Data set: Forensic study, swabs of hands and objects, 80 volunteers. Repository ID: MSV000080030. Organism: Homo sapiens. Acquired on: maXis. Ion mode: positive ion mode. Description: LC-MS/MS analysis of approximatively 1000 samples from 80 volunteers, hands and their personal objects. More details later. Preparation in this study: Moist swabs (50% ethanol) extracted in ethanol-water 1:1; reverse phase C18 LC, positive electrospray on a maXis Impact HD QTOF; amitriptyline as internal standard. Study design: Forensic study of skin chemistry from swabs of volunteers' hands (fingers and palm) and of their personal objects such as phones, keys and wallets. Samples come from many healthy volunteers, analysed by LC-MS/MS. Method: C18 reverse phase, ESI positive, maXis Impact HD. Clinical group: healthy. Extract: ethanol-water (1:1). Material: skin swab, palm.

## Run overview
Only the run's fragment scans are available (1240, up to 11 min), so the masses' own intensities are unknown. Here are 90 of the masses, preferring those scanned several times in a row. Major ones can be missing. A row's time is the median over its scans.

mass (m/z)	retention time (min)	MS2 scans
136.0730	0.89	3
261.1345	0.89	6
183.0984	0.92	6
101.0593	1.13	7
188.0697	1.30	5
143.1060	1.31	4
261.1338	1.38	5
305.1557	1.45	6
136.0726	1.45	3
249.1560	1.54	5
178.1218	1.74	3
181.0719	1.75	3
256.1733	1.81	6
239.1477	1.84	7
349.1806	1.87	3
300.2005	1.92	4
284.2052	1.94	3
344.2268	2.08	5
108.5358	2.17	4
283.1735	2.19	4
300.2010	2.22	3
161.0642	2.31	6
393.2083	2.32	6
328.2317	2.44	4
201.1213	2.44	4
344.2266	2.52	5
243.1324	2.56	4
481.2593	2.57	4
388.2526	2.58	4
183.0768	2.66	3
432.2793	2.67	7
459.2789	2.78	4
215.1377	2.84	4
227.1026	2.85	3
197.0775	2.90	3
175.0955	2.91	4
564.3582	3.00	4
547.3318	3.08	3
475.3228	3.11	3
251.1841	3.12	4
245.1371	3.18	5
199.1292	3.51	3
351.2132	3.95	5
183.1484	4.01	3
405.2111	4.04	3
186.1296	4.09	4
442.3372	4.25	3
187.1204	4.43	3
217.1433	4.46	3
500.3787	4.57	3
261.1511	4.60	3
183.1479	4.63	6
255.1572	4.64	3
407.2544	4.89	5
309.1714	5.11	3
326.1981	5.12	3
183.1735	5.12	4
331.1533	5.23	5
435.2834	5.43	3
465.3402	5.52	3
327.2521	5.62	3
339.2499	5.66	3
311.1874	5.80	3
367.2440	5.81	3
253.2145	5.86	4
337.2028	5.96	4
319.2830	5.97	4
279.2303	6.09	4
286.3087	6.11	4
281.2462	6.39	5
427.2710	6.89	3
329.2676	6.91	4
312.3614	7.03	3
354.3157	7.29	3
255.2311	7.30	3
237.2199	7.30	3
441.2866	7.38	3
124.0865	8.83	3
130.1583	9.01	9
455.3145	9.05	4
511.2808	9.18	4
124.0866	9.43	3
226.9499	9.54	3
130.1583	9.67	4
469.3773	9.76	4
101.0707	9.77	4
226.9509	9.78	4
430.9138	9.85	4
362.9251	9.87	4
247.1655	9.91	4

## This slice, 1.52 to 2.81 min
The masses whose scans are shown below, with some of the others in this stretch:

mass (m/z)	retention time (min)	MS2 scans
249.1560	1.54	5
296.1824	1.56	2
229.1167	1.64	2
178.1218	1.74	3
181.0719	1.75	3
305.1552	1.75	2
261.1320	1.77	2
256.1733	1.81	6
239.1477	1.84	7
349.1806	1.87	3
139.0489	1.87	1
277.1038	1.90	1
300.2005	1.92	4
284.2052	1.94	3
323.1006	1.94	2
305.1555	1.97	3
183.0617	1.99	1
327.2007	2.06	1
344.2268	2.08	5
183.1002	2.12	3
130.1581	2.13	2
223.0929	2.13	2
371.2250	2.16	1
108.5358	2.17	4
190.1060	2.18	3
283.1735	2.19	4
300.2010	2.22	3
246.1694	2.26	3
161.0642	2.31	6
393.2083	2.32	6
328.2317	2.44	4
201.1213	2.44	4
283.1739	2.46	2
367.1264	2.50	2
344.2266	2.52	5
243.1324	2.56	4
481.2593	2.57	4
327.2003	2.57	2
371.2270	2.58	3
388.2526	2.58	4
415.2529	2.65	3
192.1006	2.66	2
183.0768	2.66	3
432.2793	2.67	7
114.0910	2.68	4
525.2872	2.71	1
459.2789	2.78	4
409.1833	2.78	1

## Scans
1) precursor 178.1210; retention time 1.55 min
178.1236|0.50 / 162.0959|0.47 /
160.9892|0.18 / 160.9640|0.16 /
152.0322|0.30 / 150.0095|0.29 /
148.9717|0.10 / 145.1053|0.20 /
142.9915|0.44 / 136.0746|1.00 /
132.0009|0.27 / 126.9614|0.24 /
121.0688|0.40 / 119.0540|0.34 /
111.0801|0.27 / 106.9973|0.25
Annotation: Tentative composition C11H16NO+. This scan alone may not settle the call. Some main peaks are unassigned, so the spectrum may be mixed.

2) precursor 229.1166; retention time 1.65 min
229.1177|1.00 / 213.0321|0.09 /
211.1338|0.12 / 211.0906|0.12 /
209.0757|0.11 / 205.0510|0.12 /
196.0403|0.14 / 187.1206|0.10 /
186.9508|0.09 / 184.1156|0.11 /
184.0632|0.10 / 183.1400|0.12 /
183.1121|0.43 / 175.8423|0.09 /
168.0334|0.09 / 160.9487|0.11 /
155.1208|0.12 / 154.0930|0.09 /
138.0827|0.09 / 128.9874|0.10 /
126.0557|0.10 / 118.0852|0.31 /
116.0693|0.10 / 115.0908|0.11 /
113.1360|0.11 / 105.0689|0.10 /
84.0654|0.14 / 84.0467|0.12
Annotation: Tentative composition C10H17N2O4+. This scan alone may not settle the call.

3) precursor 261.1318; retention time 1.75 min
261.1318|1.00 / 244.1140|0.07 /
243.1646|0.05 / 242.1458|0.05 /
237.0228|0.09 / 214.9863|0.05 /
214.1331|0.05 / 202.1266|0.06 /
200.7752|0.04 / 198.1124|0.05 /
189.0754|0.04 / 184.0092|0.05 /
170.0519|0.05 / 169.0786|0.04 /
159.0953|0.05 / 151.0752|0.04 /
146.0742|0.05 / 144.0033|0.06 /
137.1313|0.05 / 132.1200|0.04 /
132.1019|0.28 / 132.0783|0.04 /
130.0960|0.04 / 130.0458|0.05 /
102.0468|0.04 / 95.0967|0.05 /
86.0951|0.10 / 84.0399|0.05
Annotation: By mass alone: 132.1019 C6H14NO2+, 130.0960 C5H12N3O+, 86.0951 C5H12N+.

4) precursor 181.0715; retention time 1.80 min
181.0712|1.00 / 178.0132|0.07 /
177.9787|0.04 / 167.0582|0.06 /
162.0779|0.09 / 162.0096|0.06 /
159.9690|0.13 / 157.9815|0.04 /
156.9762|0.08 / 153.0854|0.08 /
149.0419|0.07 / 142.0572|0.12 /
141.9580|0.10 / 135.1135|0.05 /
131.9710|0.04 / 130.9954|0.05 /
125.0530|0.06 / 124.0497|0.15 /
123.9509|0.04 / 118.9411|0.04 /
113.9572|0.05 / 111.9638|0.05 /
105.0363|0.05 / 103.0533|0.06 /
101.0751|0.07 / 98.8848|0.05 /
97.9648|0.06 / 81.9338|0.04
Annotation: Tentative composition C7H9N4O2+.

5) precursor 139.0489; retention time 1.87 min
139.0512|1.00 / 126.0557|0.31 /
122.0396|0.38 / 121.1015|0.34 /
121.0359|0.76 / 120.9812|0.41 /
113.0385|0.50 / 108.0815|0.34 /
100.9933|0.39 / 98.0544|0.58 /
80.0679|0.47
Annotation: Tentative composition C6H7N2O2+. This scan alone may not settle the call. Some main peaks are unassigned, so the spectrum may be mixed.

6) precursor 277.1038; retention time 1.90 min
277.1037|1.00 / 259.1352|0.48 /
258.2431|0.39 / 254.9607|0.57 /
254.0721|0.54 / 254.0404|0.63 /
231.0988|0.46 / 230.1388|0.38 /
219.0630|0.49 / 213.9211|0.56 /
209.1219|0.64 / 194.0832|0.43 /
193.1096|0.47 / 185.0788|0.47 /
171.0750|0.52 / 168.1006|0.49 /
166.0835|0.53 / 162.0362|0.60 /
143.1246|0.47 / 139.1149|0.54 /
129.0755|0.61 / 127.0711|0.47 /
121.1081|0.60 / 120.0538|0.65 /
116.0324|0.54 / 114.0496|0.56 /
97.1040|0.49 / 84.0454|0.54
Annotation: Tentative composition C10H22KO6+. This ion alone may not settle the call. Some main peaks are unassigned, so the spectrum may be mixed.

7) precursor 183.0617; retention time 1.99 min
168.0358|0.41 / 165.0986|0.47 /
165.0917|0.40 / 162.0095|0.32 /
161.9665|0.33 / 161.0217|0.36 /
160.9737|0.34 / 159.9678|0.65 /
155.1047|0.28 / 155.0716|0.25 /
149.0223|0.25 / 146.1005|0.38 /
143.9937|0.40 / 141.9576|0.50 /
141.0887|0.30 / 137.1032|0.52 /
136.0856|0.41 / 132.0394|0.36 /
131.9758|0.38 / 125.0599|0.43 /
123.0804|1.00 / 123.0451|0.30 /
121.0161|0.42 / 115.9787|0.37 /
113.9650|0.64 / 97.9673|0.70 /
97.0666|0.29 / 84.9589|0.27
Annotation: Unknown.

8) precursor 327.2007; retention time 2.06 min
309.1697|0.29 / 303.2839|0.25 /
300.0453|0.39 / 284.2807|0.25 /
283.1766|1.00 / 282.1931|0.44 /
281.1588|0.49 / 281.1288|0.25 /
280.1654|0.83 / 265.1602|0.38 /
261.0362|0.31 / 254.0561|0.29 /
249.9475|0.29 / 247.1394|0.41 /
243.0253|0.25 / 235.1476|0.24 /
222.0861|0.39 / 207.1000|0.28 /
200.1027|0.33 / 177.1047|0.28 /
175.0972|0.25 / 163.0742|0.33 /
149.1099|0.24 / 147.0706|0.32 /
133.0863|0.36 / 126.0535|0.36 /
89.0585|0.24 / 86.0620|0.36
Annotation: Tentative composition C14H31O8+. Some main peaks are unassigned, so the spectrum may be mixed.

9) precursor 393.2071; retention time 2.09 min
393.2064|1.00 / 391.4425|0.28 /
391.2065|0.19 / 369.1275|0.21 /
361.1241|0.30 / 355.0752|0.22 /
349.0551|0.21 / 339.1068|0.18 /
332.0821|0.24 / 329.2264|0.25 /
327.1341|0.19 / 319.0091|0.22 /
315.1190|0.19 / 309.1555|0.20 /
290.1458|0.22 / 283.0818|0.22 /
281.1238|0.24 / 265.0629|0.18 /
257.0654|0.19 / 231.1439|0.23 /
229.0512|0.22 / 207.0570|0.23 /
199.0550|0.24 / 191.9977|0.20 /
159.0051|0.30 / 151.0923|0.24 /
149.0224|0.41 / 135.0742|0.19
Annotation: Tentative composition C16H34NaO9+. This ion alone may not settle the call. Some main peaks are unassigned, so the spectrum may be mixed.

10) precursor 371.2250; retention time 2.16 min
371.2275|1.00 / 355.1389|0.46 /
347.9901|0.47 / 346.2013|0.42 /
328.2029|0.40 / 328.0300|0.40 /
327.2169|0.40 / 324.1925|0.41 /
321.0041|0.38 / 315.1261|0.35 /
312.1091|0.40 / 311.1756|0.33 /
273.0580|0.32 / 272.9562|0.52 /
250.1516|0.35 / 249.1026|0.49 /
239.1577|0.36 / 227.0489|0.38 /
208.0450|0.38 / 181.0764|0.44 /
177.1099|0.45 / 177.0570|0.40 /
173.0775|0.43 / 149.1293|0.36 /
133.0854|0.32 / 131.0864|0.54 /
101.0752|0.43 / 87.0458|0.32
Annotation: Tentative composition C16H35O9+. This scan alone may not settle the call. Some main peaks are unassigned, so the spectrum may be mixed.

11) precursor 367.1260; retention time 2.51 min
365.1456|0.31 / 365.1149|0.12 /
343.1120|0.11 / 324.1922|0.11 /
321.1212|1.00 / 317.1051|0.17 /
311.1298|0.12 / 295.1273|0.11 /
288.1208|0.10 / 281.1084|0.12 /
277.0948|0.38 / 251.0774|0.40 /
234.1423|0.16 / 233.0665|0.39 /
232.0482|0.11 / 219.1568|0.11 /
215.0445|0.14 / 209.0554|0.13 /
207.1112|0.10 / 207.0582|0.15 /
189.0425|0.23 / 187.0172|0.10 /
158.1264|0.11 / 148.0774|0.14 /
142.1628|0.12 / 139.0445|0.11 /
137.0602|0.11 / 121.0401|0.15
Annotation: Candidate ion formulas, none certain: C18H18F3N2O3+ 0.35. Losses from the precursor: CH2O2 to 321.1212.

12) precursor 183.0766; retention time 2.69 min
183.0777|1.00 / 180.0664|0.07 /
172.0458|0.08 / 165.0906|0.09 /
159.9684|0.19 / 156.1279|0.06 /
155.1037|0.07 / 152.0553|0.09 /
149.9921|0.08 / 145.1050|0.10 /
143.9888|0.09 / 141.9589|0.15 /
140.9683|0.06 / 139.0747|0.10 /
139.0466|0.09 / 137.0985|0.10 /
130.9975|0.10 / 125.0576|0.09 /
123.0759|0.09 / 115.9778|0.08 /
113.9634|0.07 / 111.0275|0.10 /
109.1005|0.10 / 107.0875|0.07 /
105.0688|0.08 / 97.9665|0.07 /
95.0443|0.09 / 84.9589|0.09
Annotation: Tentative composition C6H16O4P+. The call may need more than this one scan.

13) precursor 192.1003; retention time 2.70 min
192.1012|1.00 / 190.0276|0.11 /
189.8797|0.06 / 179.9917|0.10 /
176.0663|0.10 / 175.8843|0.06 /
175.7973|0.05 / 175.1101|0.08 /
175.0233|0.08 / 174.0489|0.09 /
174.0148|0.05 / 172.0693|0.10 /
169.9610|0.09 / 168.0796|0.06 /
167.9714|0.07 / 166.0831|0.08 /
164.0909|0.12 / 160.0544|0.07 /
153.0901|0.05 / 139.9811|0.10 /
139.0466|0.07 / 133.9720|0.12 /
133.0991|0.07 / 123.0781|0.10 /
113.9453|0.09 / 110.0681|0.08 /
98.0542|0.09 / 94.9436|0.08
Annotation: Tentative composition C11H14NO2+. This scan alone may not settle the call.

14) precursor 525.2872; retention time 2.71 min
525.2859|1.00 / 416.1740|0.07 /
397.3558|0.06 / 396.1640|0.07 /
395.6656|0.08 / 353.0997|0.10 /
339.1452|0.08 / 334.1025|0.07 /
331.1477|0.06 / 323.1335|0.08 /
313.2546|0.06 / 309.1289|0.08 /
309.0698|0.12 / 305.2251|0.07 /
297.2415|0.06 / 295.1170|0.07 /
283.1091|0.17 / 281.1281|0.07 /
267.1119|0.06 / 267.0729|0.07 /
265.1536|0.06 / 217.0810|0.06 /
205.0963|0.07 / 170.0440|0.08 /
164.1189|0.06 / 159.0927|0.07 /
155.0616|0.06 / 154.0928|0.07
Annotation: Ion formula C22H46NaO12+; adduct and structure open. This ion alone may not settle the call.

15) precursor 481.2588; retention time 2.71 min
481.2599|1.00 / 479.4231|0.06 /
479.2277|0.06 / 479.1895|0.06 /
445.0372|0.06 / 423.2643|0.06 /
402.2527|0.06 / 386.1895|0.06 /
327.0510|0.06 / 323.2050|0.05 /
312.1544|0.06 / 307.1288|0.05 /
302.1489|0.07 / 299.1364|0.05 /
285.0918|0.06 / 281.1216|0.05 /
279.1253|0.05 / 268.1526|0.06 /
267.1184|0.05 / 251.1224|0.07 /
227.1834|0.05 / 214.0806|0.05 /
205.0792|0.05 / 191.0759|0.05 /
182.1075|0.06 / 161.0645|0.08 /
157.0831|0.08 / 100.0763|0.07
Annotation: Tentative composition C20H42NaO11+. This ion alone may not settle the call.

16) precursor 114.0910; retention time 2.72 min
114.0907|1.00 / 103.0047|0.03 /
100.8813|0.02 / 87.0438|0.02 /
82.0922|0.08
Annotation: Ion formula C6H12NO+; adduct and structure open.

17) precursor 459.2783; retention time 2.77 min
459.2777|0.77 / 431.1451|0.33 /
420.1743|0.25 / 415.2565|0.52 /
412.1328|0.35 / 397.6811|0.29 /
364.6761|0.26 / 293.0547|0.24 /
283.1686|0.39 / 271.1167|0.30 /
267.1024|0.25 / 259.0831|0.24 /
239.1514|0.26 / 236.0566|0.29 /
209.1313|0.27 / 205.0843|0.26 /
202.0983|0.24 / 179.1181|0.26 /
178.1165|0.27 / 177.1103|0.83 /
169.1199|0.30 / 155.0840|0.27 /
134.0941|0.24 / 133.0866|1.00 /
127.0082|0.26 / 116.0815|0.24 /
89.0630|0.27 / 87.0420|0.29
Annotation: Ion formula C20H43O11+; adduct and structure open. This scan alone may not settle the call. Some main peaks are unassigned, so the spectrum may be mixed.

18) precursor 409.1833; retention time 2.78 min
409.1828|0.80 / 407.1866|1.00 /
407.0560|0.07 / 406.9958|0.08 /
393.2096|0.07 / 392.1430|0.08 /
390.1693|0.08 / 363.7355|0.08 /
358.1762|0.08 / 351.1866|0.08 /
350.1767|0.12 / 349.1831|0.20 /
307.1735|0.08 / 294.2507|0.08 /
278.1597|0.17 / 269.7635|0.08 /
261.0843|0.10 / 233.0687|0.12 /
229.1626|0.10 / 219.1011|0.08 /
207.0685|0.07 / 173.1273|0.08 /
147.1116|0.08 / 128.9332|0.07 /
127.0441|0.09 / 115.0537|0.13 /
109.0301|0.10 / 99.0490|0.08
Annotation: By mass alone: 147.1116 C6H15N2O2+, 115.0537 C9H7+.

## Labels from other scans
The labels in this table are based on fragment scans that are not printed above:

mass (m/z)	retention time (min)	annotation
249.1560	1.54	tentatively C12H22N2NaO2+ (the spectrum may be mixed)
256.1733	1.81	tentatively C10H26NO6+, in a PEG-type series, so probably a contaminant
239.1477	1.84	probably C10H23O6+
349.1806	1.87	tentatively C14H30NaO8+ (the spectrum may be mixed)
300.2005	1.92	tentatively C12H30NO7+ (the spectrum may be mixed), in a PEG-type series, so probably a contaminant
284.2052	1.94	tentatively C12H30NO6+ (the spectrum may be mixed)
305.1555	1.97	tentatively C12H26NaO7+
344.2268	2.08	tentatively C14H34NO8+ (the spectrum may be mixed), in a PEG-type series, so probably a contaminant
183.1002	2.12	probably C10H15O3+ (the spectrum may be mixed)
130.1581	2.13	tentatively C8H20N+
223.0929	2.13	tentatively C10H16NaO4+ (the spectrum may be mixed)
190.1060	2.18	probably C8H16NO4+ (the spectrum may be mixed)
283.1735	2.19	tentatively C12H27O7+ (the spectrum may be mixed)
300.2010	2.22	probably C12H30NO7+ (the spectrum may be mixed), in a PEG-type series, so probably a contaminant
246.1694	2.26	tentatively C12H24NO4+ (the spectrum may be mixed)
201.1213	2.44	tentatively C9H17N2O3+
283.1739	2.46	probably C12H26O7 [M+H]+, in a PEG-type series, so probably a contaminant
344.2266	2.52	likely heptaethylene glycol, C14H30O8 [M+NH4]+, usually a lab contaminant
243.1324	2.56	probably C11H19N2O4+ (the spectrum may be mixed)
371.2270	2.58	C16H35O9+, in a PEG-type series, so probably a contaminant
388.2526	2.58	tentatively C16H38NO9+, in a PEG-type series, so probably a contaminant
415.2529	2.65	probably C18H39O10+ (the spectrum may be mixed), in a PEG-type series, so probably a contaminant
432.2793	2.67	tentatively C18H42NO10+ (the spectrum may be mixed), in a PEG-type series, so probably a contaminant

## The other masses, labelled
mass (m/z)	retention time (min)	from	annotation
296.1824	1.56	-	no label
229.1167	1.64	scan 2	tentatively C10H17N2O4+
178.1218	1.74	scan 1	tentatively C11H16NO+ (the spectrum may be mixed)
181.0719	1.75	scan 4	tentatively C7H9N4O2+
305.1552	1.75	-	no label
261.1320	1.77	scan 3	no label
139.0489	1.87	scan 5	tentatively C6H7N2O2+ (the spectrum may be mixed)
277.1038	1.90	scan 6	tentatively C10H22KO6+ (the spectrum may be mixed)
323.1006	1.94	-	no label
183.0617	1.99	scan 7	no label
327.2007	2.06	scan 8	tentatively C14H31O8+ (the spectrum may be mixed)
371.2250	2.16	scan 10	tentatively C16H35O9+ (the spectrum may be mixed)
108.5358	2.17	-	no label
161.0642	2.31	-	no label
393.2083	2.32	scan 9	tentatively C16H34NaO9+ (the spectrum may be mixed), in a PEG-type series, so probably a contaminant
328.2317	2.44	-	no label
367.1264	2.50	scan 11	no label
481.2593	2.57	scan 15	tentatively C20H42NaO11+, in a PEG-type series, so probably a contaminant
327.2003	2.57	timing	probably [M+H]+ of the molecule that gives 344.2266 (likely heptaethylene glycol), usually a lab contaminant
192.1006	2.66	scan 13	tentatively C11H14NO2+
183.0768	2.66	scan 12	tentatively C6H16O4P+
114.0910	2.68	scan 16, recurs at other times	probably C6H12NO+ (perhaps background, or a peak's tail)
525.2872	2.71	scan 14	probably C22H46NaO12+, in a PEG-type series, so probably a contaminant
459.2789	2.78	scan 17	probably C20H43O11+ (the spectrum may be mixed), in a PEG-type series, so probably a contaminant
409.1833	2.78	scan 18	no label

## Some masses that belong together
- At 2.52 min, 2 masses probably come from one molecule, likely heptaethylene glycol (C14H30O8), usually a lab contaminant: 344.2266 [M+NH4]+ and 327.2003 [M+H]+.